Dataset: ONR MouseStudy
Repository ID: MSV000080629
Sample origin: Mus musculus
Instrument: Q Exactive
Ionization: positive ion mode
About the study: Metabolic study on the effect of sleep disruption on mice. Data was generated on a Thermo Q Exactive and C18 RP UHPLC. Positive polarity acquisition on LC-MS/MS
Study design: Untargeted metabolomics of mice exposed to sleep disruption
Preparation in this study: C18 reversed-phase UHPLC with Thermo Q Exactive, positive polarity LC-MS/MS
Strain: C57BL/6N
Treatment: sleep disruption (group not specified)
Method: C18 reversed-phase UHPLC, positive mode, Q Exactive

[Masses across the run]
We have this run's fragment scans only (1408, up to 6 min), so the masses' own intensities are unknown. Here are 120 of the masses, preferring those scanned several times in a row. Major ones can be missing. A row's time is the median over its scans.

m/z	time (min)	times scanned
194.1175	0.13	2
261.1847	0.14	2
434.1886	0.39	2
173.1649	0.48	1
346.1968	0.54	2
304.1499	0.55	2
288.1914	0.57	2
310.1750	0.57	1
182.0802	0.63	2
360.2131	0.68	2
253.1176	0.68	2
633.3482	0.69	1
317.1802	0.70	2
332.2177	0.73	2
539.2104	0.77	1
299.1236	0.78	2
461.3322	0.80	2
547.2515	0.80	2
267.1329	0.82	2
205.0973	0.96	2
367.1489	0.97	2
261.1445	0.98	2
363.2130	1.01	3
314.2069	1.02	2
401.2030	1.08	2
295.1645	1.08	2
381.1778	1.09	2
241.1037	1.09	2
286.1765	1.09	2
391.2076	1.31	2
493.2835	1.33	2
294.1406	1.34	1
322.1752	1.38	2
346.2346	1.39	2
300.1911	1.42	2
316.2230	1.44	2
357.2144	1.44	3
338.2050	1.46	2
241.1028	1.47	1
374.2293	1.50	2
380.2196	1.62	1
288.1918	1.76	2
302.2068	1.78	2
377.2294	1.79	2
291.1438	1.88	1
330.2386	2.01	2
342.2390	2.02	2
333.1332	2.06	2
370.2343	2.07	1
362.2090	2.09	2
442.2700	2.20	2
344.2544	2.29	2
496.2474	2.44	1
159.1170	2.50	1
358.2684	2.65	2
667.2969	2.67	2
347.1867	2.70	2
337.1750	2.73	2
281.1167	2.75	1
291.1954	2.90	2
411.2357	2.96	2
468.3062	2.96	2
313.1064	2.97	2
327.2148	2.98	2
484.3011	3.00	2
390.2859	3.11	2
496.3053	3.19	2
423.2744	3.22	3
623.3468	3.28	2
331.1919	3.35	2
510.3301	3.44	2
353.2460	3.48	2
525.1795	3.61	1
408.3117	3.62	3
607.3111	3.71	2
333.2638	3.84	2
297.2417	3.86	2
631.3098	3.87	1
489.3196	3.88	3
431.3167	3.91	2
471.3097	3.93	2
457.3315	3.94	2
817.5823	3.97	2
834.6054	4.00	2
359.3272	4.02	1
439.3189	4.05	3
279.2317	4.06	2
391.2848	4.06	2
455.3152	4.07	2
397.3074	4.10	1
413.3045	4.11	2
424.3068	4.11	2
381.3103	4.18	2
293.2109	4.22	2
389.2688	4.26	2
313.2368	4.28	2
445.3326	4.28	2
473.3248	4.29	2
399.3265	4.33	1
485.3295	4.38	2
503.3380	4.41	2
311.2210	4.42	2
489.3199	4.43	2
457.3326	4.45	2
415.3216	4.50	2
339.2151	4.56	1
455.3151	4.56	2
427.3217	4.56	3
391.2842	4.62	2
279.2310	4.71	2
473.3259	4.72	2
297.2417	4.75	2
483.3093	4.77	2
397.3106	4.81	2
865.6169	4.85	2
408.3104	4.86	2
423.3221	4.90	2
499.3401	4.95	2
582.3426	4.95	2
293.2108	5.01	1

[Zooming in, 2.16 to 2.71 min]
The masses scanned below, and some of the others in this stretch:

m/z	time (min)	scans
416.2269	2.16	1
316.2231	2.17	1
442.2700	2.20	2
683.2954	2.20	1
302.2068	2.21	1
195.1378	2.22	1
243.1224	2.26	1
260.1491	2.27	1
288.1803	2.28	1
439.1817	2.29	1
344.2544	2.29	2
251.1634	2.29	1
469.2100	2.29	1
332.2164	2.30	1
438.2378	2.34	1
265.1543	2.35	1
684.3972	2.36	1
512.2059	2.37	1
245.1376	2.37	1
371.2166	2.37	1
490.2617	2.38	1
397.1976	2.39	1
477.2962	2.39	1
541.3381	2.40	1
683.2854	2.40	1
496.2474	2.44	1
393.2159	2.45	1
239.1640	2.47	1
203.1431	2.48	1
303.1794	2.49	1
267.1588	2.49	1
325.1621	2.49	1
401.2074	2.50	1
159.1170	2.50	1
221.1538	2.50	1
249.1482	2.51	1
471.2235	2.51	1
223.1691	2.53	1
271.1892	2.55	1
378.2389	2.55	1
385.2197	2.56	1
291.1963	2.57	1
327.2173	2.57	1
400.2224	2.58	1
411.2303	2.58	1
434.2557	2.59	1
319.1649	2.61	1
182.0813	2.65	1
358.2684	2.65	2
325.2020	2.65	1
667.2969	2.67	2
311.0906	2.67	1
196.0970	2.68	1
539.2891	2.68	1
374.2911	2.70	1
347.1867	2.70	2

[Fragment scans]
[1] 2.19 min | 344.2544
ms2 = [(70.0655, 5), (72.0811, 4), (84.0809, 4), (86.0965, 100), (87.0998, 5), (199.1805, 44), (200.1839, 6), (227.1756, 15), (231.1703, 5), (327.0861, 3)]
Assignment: C17H34N3O4+; most likely C17H33N3O4 as [M+H]+. No structure assigned. Confidence 0.98.
Peak formulas, by exact mass:
  m/z 70.0655 C4H8N+
  m/z 72.0811 C4H10N+
  m/z 84.0809 C5H10N+
  m/z 86.0965 C5H12N+
  m/z 199.1805 C11H23N2O+
  m/z 227.1756 C12H23N2O2+
  m/z 231.1703 C11H23N2O3+

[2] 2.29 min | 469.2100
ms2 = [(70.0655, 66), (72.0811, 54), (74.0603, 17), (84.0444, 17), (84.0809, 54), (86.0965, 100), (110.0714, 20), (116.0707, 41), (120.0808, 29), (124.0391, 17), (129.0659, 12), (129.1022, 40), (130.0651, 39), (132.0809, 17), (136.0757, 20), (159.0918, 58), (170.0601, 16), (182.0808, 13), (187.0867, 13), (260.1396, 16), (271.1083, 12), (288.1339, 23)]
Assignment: Likely CC(O)C(NC(=O)C(N)Cc1c[nH]c2ccccc12)C(=O)NC(Cc1ccc(O)cc1)C(=O)O or a close isomer (C24H28N4O6, [M+H]+). Confidence 0.74.
Peak formulas, by exact mass:
  m/z 70.0655 C4H8N+
  m/z 72.0811 C4H10N+
  m/z 74.0603 C3H8NO+
  m/z 84.0444 C4H6NO+
  m/z 84.0809 C5H10N+
  m/z 86.0965 C5H12N+
  m/z 110.0714 C5H8N3+
  m/z 116.0707 C5H10NO2+
  m/z 120.0808 C8H10N+
  m/z 124.0391 C6H6NO2+
  m/z 129.0659 C5H9N2O2+
  m/z 129.1022 C6H13N2O+
  m/z 130.0651 C9H8N+
  m/z 132.0809 C9H10N+
  m/z 136.0757 C8H10NO+
  m/z 159.0918 C10H11N2+
  m/z 170.0601 C11H8NO+
  m/z 182.0808 C9H12NO3+
  m/z 187.0867 C11H11N2O+
  m/z 260.1396 C14H18N3O2+
  m/z 271.1083 C15H15N2O3+
  m/z 288.1339 C15H18N3O3+

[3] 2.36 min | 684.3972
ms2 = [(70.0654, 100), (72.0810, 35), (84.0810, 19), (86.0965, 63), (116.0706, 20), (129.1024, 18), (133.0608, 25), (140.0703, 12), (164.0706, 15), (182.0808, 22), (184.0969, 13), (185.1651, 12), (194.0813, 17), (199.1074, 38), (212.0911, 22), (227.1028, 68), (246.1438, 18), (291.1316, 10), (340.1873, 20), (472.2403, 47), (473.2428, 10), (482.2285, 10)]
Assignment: C31H54N7O10+; most likely C31H53N7O10 as [M+H]+. No structure assigned. Confidence 0.92. Class: Carboxylic acids and derivatives.
Peak formulas, by exact mass:
  m/z 70.0654 C4H8N+
  m/z 72.0810 C4H10N+
  m/z 84.0810 C5H10N+
  m/z 86.0965 C5H12N+
  m/z 116.0706 C5H10NO2+
  m/z 129.1024 C6H13N2O+
  m/z 133.0608 C4H9N2O3+
  m/z 140.0703 C7H10NO2+
  m/z 164.0706 C9H10NO2+
  m/z 182.0808 C9H12NO3+
  m/z 184.0969 C9H14NO3+
  m/z 185.1651 C10H21N2O+
  m/z 194.0813 C10H12NO3+
  m/z 199.1074 C9H15N2O3+
  m/z 212.0911 C10H14NO4+
  m/z 472.2403 C20H34N5O8+

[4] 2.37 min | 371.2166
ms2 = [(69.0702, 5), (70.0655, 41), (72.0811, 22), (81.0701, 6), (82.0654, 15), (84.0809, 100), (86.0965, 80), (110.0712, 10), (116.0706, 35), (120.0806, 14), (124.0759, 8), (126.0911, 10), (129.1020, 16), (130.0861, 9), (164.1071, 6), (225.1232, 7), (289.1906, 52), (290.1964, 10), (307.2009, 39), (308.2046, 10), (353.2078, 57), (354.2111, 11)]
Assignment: C18H31N2O6+ fits the precursor's mass; [M+H]+ of C18H30N2O6. Structure not assigned.
Peak formulas, by exact mass:
  m/z 69.0702 C5H9+
  m/z 70.0655 C4H8N+
  m/z 72.0811 C4H10N+
  m/z 81.0701 C6H9+
  m/z 82.0654 C5H8N+
  m/z 84.0809 C5H10N+
  m/z 86.0965 C5H12N+
  m/z 116.0706 C5H10NO2+
  m/z 120.0806 C8H10N+
  m/z 124.0759 C7H10NO+
  m/z 126.0911 C7H12NO+
  m/z 129.1020 C6H13N2O+
  m/z 130.0861 C6H12NO2+
  m/z 164.1071 C10H14NO+
  m/z 225.1232 C11H17N2O3+
  m/z 289.1906 C17H25N2O2+
  m/z 307.2009 C17H27N2O3+ (CH2O2 + H2O lost)
  m/z 353.2078 C18H29N2O5+ (H2O lost)

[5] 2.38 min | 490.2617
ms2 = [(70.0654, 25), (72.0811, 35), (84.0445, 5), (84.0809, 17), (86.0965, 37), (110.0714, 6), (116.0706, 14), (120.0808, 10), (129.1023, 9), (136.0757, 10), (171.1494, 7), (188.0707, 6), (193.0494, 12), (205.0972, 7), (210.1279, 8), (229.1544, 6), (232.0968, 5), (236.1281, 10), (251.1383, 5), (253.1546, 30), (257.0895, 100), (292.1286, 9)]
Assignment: Low-mass fragments fit 120.0808 C8H10N+, 116.0706 C5H10NO2+, 86.0965 C5H12N+, 84.0809 C5H10N+, 84.0445 C4H6NO+, 72.0811 C4H10N+, 70.0654 C4H8N+.

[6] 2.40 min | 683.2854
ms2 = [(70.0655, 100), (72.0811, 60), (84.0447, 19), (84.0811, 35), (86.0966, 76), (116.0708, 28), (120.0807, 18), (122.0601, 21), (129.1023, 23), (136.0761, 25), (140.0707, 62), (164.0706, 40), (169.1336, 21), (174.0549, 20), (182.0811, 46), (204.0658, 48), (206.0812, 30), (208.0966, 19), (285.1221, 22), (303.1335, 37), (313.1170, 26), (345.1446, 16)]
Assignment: Formula only (level 4): ion C28H47N2O17+; adduct uncertain.
Peak formulas, by exact mass:
  m/z 70.0655 C4H8N+
  m/z 72.0811 C4H10N+
  m/z 84.0447 C4H6NO+
  m/z 84.0811 C5H10N+
  m/z 86.0966 C5H12N+
  m/z 116.0708 C5H10NO2+
  m/z 120.0807 C8H10N+
  m/z 122.0601 C7H8NO+
  m/z 129.1023 C6H13N2O+
  m/z 136.0761 C8H10NO+
  m/z 140.0707 C7H10NO2+
  m/z 164.0706 C9H10NO2+
  m/z 169.1336 C9H17N2O+
  m/z 174.0549 C10H8NO2+
  m/z 182.0811 C9H12NO3+
  m/z 204.0658 C11H10NO3+
  m/z 206.0812 C11H12NO3+
  m/z 208.0966 C11H14NO3+
  m/z 285.1221 C16H17N2O3+
  m/z 303.1335 C16H19N2O4+
  m/z 313.1170 C17H17N2O4+
  m/z 345.1446 C18H21N2O5+

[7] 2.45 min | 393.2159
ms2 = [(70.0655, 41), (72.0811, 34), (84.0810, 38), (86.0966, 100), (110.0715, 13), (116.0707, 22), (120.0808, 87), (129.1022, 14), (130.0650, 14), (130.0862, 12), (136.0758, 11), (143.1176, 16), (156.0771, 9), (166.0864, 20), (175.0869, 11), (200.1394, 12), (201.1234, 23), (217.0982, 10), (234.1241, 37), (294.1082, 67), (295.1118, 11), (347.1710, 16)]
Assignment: C19H29N4O5+; most likely C19H28N4O5 as [M+H]+. No structure assigned. Confidence 0.95.
Peak formulas, by exact mass:
  m/z 70.0655 C4H8N+
  m/z 72.0811 C4H10N+
  m/z 84.0810 C5H10N+
  m/z 86.0966 C5H12N+
  m/z 110.0715 C5H8N3+
  m/z 116.0707 C5H10NO2+
  m/z 120.0808 C8H10N+
  m/z 129.1022 C6H13N2O+
  m/z 130.0650 C9H8N+
  m/z 130.0862 C6H12NO2+
  m/z 136.0758 C8H10NO+
  m/z 143.1176 C7H15N2O+
  m/z 156.0771 C6H10N3O2+
  m/z 166.0864 C9H12NO2+
  m/z 175.0869 C10H11N2O+
  m/z 200.1394 C9H18N3O2+
  m/z 201.1234 C9H17N2O3+
  m/z 217.0982 C12H13N2O2+
  m/z 234.1241 C12H16N3O2+
  m/z 294.1082 C13H16N3O5+ (C6H13N lost)
  m/z 347.1710 C17H23N4O4+ (C2H6O lost)

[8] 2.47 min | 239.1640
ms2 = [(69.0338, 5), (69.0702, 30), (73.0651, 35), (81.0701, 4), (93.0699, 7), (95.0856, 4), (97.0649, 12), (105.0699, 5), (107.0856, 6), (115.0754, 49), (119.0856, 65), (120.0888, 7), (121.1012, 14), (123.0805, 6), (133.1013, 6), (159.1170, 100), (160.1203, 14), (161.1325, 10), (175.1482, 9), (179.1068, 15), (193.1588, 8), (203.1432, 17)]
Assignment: Ion formula C14H23O3+; adduct and structure open. Confidence 0.99.
Peak formulas, by exact mass:
  m/z 69.0338 C4H5O+
  m/z 69.0702 C5H9+
  m/z 73.0651 C4H9O+
  m/z 81.0701 C6H9+
  m/z 93.0699 C7H9+
  m/z 95.0856 C7H11+
  m/z 97.0649 C6H9O+
  m/z 105.0699 C8H9+
  m/z 107.0856 C8H11+
  m/z 115.0754 C6H11O2+
  m/z 119.0856 C9H11+
  m/z 123.0805 C8H11O+
  m/z 159.1170 C12H15+
  m/z 161.1325 C12H17+ (C2H6O3 lost)
  m/z 175.1482 C13H19+ (CH2O2 + H2O lost)
  m/z 179.1068 C11H15O2+ (C3H8O lost)
  m/z 193.1588 C13H21O+ (CH2O2 lost)
  m/z 203.1432 C14H19O+ (2 H2O lost)

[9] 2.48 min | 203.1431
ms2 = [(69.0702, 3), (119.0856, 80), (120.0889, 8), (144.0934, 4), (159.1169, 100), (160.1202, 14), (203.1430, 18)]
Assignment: Ion formula C14H19O+; adduct and structure open. Confidence 0.99.
Peak formulas, by exact mass:
  m/z 119.0856 C9H11+ (C5H8O lost)
  m/z 159.1169 C12H15+ (C2H4O lost)
  m/z 203.1430 C14H19O+ (precursor)

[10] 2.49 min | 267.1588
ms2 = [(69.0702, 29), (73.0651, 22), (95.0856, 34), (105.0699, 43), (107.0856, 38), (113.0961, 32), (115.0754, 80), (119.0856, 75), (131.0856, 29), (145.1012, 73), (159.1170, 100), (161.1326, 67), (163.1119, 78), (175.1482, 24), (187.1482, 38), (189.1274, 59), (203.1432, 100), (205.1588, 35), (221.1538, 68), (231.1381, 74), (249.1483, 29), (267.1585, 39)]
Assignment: Ion formula C15H23O4+; adduct and structure open. Confidence 1.00.
Peak formulas, by exact mass:
  m/z 69.0702 C5H9+
  m/z 73.0651 C4H9O+
  m/z 95.0856 C7H11+
  m/z 105.0699 C8H9+
  m/z 107.0856 C8H11+
  m/z 113.0961 C7H13O+
  m/z 115.0754 C6H11O2+
  m/z 119.0856 C9H11+
  m/z 131.0856 C10H11+
  m/z 145.1012 C11H13+
  m/z 159.1170 C12H15+
  m/z 161.1326 C12H17+
  m/z 163.1119 C11H15O+
  m/z 175.1482 C13H19+ (C2H4O4 lost)
  m/z 187.1482 C14H19+ (CH4O4 lost)
  m/z 189.1274 C13H17O+ (C2H6O3 lost)
  m/z 203.1432 C14H19O+ (CH2O2 + H2O lost)
  m/z 205.1588 C14H21O+ (CH2O3 lost)
  m/z 221.1538 C14H21O2+ (CH2O2 lost)
  m/z 231.1381 C15H19O2+ (2 H2O lost)
  m/z 249.1483 C15H21O3+ (H2O lost)
  m/z 267.1585 C15H23O4+ (precursor)

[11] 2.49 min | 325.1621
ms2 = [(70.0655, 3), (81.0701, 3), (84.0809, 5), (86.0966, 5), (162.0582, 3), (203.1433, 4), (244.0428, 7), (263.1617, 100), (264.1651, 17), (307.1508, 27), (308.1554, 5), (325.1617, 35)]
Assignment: C15H26NaO6+; most likely C15H26O6 as [M+Na]+. No structure assigned. Confidence 0.93.
Peak formulas, by exact mass:
  m/z 203.1433 C14H19O+
  m/z 263.1617 C14H24NaO3+ (CH2O3 lost)
  m/z 307.1508 C15H24NaO5+ (H2O lost)
  m/z 325.1617 C15H26NaO6+ (precursor)

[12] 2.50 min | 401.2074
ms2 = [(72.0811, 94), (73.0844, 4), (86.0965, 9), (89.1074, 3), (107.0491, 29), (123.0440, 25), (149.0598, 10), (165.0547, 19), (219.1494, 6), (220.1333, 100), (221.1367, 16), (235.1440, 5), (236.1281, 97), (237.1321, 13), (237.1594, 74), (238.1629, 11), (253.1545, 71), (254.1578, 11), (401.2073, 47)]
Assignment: C22H29N2O5+; most likely C22H28N2O5 as [M+H]+. No structure assigned. Confidence 0.98.
Peak formulas, by exact mass:
  m/z 72.0811 C4H10N+
  m/z 86.0965 C5H12N+
  m/z 107.0491 C7H7O+
  m/z 123.0440 C7H7O2+
  m/z 149.0598 C9H9O2+
  m/z 165.0547 C9H9O3+
  m/z 219.1494 C13H19N2O+
  m/z 220.1333 C13H18NO2+
  m/z 235.1440 C13H19N2O2+
  m/z 236.1281 C13H18NO3+
  m/z 237.1594 C13H21N2O2+
  m/z 253.1545 C13H21N2O3+
  m/z 401.2073 C22H29N2O5+ (precursor)
Possible structures for C22H28N2O5 [M+H]+ (probability):
  O=C(CCc1ccc(O)cc1)NCCCCNC(=O)CCc1ccc(O)c(O)c1 (in silico), p=0.21
  not listed, p=0.79

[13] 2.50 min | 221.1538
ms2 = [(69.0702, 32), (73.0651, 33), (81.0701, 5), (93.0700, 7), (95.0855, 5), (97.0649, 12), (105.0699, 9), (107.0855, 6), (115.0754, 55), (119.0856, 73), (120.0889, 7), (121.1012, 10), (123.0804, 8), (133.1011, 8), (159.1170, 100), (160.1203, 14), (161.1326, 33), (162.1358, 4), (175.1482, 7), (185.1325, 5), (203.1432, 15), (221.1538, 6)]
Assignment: Ion formula C14H21O2+; adduct and structure open. Confidence 1.00.
Peak formulas, by exact mass:
  m/z 69.0702 C5H9+
  m/z 73.0651 C4H9O+
  m/z 81.0701 C6H9+
  m/z 93.0700 C7H9+
  m/z 95.0855 C7H11+
  m/z 97.0649 C6H9O+
  m/z 105.0699 C8H9+
  m/z 107.0855 C8H11+
  m/z 115.0754 C6H11O2+
  m/z 119.0856 C9H11+
  m/z 123.0804 C8H11O+ (C6H10O lost)
  m/z 159.1170 C12H15+ (C2H6O2 lost)
  m/z 161.1326 C12H17+ (C2H4O2 lost)
  m/z 175.1482 C13H19+ (CH2O2 lost)
  m/z 185.1325 C14H17+ (2 H2O lost)
  m/z 203.1432 C14H19O+ (H2O lost)
  m/z 221.1538 C14H21O2+ (precursor)

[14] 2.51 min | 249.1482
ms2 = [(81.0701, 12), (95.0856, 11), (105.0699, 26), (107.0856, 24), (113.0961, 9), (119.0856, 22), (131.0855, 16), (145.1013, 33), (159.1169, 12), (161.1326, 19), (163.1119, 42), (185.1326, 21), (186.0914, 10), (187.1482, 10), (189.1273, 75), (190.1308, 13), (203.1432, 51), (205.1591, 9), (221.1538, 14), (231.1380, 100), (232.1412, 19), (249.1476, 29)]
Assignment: Ion formula C15H21O3+; adduct and structure open. Confidence 1.00.
Peak formulas, by exact mass:
  m/z 81.0701 C6H9+
  m/z 95.0856 C7H11+
  m/z 105.0699 C8H9+
  m/z 107.0856 C8H11+
  m/z 113.0961 C7H13O+
  m/z 119.0856 C9H11+
  m/z 131.0855 C10H11+
  m/z 145.1013 C11H13+
  m/z 159.1169 C12H15+ (C3H6O3 lost)
  m/z 161.1326 C12H17+ (C3H4O3 lost)
  m/z 163.1119 C11H15O+ (C4H6O2 lost)
  m/z 185.1326 C14H17+ (CH2O2 + H2O lost)
  m/z 187.1482 C14H19+ (CH2O3 lost)
  m/z 189.1273 C13H17O+ (C2H4O2 lost)
  m/z 203.1432 C14H19O+ (CH2O2 lost)
  m/z 205.1591 C14H21O+ (CO2 lost)
  m/z 221.1538 C14H21O2+ (CO lost)
  m/z 231.1380 C15H19O2+ (H2O lost)
  m/z 249.1476 C15H21O3+ (precursor)

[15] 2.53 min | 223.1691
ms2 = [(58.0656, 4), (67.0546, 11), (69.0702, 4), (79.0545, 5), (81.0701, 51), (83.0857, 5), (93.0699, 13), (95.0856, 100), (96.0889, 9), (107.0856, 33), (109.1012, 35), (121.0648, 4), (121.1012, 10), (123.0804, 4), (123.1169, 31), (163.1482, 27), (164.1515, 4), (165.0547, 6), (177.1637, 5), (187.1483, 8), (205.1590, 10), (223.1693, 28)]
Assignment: Ion formula C14H23O2+; adduct and structure open. Confidence 1.00.
Peak formulas, by exact mass:
  m/z 67.0546 C5H7+
  m/z 79.0545 C6H7+
  m/z 81.0701 C6H9+
  m/z 83.0857 C6H11+
  m/z 93.0699 C7H9+
  m/z 95.0856 C7H11+
  m/z 107.0856 C8H11+
  m/z 109.1012 C8H13+
  m/z 123.1169 C9H15+
  m/z 163.1482 C12H19+ (C2H4O2 lost)
  m/z 177.1637 C13H21+ (CH2O2 lost)
  m/z 187.1483 C14H19+ (2 H2O lost)
  m/z 205.1590 C14H21O+ (H2O lost)
  m/z 223.1693 C14H23O2+ (precursor)

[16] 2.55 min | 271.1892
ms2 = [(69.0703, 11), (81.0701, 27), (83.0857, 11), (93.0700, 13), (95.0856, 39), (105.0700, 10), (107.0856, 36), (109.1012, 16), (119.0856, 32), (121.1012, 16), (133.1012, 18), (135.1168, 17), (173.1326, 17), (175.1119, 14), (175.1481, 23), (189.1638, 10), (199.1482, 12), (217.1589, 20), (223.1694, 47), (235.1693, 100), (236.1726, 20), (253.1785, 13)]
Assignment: C15H27O4+; most likely C15H26O4 as [M+H]+. No structure assigned. Confidence 0.89.
Peak formulas, by exact mass:
  m/z 69.0703 C5H9+
  m/z 81.0701 C6H9+
  m/z 83.0857 C6H11+
  m/z 93.0700 C7H9+
  m/z 95.0856 C7H11+
  m/z 105.0700 C8H9+
  m/z 107.0856 C8H11+
  m/z 109.1012 C8H13+
  m/z 119.0856 C9H11+
  m/z 135.1168 C10H15+
  m/z 173.1326 C13H17+
  m/z 175.1119 C12H15O+
  m/z 175.1481 C13H19+
  m/z 189.1638 C14H21+
  m/z 199.1482 C15H19+
  m/z 217.1589 C15H21O+ (3 H2O lost)
  m/z 223.1694 C14H23O2+ (CH4O2 lost)
  m/z 235.1693 C15H23O2+ (2 H2O lost)
  m/z 253.1785 C15H25O3+ (H2O lost)
Possible structures for C15H26O4 [M+H]+ (probability):
  CC1CCC2C(C)(C)CC(C)(CO)C2(O)C1C(=O)O, p=0.05
  CC1(CO)C(O)CCC2(C)C1CCCC21OCCO1, p=0.05
  not listed, p=0.90

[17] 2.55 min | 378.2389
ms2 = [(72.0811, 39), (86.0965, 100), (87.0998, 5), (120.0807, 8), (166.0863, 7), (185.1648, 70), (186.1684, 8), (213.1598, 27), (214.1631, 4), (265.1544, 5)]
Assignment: C20H32N3O4+; most likely C20H31N3O4 as [M+H]+. No structure assigned. Confidence 1.00.
Peak formulas, by exact mass:
  m/z 72.0811 C4H10N+
  m/z 86.0965 C5H12N+
  m/z 120.0807 C8H10N+
  m/z 166.0863 C9H12NO2+
  m/z 185.1648 C10H21N2O+
  m/z 213.1598 C11H21N2O2+
  m/z 265.1544 C14H21N2O3+
Possible structures for C20H31N3O4 [M+H]+ (probability):
  Ile-Val-Phe, CCC(C)C(N)C(=O)NC(C(=O)NC(Cc1ccccc1)C(=O)O)C(C)C, p=0.44
  Leu-Val-Phe, CC(C)CC(N)C(=O)NC(C(=O)NC(Cc1ccccc1)C(=O)O)C(C)C, p=0.04
  Val-Ile-Phe, CCC(C)C(NC(=O)C(N)C(C)C)C(=O)NC(Cc1ccccc1)C(=O)O, p=0.03
  not listed, p=0.49

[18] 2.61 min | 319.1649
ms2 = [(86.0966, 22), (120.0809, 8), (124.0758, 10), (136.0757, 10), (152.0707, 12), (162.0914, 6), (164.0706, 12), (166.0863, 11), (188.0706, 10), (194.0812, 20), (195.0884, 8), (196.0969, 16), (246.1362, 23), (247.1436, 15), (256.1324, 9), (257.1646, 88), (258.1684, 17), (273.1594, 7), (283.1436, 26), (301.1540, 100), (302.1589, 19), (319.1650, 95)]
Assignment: C17H23N2O4+; most likely C17H22N2O4 as [M+H]+. No structure assigned. Confidence 0.91.
Peak formulas, by exact mass:
  m/z 86.0966 C5H12N+
  m/z 120.0809 C8H10N+
  m/z 124.0758 C7H10NO+
  m/z 136.0757 C8H10NO+
  m/z 152.0707 C8H10NO2+
  m/z 162.0914 C10H12NO+
  m/z 164.0706 C9H10NO2+
  m/z 166.0863 C9H12NO2+
  m/z 188.0706 C11H10NO2+
  m/z 194.0812 C10H12NO3+
  m/z 196.0969 C10H14NO3+
  m/z 246.1362 C14H18N2O2+•
  m/z 247.1436 C14H19N2O2+ (C3H4O2 lost)
  m/z 256.1324 C16H18NO2+ (CH5NO2 lost)
  m/z 257.1646 C16H21N2O+ (CH2O3 lost)
  m/z 273.1594 C16H21N2O2+ (CH2O2 lost)
  m/z 283.1436 C17H19N2O2+ (2 H2O lost)
  m/z 301.1540 C17H21N2O3+ (H2O lost)
  m/z 319.1650 C17H23N2O4+ (precursor)

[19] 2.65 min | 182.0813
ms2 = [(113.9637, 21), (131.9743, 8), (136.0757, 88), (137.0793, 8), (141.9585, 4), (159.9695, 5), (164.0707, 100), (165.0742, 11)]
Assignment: C9H12NO3+; most likely C9H11NO3 as [M+H]+. No structure assigned. Confidence 0.90.
Peak formulas, by exact mass:
  m/z 136.0757 C8H10NO+ (CH2O2 lost)
  m/z 164.0707 C9H10NO2+ (H2O lost)

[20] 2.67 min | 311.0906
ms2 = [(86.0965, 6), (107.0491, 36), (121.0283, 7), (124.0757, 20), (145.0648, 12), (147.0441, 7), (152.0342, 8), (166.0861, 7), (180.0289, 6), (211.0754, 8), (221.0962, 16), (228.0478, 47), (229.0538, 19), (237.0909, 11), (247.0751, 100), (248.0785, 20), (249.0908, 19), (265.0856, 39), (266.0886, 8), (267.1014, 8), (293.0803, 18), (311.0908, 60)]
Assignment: Ion formula C18H15O5+; adduct and structure open. Confidence 0.99.
Peak formulas, by exact mass:
  m/z 107.0491 C7H7O+
  m/z 121.0283 C7H5O2+
  m/z 145.0648 C10H9O+
  m/z 147.0441 C9H7O2+
  m/z 211.0754 C14H11O2+
  m/z 221.0962 C16H13O+ (C2H2O4 lost)
  m/z 237.0909 C16H13O2+ (C2H2O3 lost)
  m/z 247.0751 C17H11O2+ (CH2O2 + H2O lost)
  m/z 249.0908 C17H13O2+ (CH2O3 lost)
  m/z 265.0856 C17H13O3+ (CH2O2 lost)
  m/z 267.1014 C17H15O3+ (CO2 lost)
  m/z 293.0803 C18H13O4+ (H2O lost)
  m/z 311.0908 C18H15O5+ (precursor)

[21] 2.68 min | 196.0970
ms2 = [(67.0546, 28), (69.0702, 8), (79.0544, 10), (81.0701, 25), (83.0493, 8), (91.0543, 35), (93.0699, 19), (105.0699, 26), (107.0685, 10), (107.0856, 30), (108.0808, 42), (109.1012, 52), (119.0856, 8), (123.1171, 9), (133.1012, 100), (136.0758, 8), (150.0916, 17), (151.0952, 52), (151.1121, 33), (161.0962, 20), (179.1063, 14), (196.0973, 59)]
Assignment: Ion formula C10H14NO3+; adduct and structure open. Confidence 0.99.
Peak formulas, by exact mass:
  m/z 67.0546 C5H7+
  m/z 69.0702 C5H9+
  m/z 79.0544 C6H7+
  m/z 81.0701 C6H9+
  m/z 83.0493 C5H7O+
  m/z 91.0543 C7H7+
  m/z 93.0699 C7H9+
  m/z 105.0699 C8H9+ (C2H5NO3 lost)
  m/z 107.0856 C8H11+ (C2H3NO3 lost)
  m/z 108.0808 C7H10N+ (C3H4O3 lost)
  m/z 109.1012 C8H13+ (C2HNO3 lost)
  m/z 119.0856 C9H11+ (CH3NO3 lost)
  m/z 136.0758 C8H10NO+ (C2H4O2 lost)
  m/z 150.0916 C9H12NO+ (CH2O2 lost)
  m/z 196.0973 C10H14NO3+ (precursor)

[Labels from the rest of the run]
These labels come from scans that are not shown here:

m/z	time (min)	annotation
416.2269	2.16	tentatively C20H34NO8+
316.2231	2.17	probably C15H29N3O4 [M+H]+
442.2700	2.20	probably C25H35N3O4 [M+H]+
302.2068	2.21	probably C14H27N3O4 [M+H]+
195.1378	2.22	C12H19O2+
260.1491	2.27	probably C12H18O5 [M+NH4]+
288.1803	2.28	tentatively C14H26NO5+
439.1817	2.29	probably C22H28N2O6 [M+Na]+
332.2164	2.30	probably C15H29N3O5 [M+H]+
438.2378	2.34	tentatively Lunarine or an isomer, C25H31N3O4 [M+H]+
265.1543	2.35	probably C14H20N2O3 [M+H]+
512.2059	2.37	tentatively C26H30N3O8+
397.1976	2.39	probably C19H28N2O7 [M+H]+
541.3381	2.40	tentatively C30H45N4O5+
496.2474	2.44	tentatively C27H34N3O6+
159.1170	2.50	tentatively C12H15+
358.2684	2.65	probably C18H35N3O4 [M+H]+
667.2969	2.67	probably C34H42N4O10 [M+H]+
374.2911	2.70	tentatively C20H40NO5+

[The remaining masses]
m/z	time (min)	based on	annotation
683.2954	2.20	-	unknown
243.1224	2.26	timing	probably [M+H]+ of the molecule that gives 260.1491 (C12H18O5)
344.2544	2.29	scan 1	probably C17H33N3O4 [M+H]+
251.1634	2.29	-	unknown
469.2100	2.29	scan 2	likely CC(O)C(NC(=O)C(N)Cc1c[nH]c2ccccc12)C(=O)NC(Cc1ccc(O)cc1)C(=O)O or an isomer, C24H28N4O6 [M+H]+
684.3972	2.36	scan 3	probably C31H53N7O10 [M+H]+
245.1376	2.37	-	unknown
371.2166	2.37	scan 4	probably C18H30N2O6 [M+H]+
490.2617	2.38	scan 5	unknown
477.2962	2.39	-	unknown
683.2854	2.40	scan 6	C28H47N2O17+
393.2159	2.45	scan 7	probably C19H28N4O5 [M+H]+
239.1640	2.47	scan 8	C14H23O3+
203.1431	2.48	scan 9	C14H19O+
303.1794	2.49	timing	probably [M+H]+ of the molecule that gives 325.1621 (C15H26O6)
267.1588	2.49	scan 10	C15H23O4+
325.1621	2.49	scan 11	probably C15H26O6 [M+Na]+
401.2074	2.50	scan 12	probably C22H28N2O5 [M+H]+
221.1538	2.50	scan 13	C14H21O2+
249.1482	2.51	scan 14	C15H21O3+
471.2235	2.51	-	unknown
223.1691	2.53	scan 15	C14H23O2+
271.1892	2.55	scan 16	probably C15H26O4 [M+H]+
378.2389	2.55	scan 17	probably C20H31N3O4 [M+H]+
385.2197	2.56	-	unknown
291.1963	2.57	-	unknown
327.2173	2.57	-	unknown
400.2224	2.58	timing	probably [M+Na]+ of the molecule that gives 378.2389 (C20H31N3O4)
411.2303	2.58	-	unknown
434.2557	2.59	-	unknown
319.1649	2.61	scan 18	probably C17H22N2O4 [M+H]+
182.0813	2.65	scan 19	probably C9H11NO3 [M+H]+
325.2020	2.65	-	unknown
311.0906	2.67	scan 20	C18H15O5+
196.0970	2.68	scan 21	C10H14NO3+
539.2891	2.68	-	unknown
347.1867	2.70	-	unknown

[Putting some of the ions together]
- At 2.27 min, 2 masses probably come from one molecule, C12H18O5: 260.1491 [M+NH4]+ and 243.1224 [M+H]+.
- At 2.49 min, 2 masses probably come from one molecule, C15H26O6: 325.1621 [M+Na]+ and 303.1794 [M+H]+.
- At 2.55 min, 2 masses probably come from one molecule, C20H31N3O4: 378.2389 [M+H]+ and 400.2224 [M+Na]+.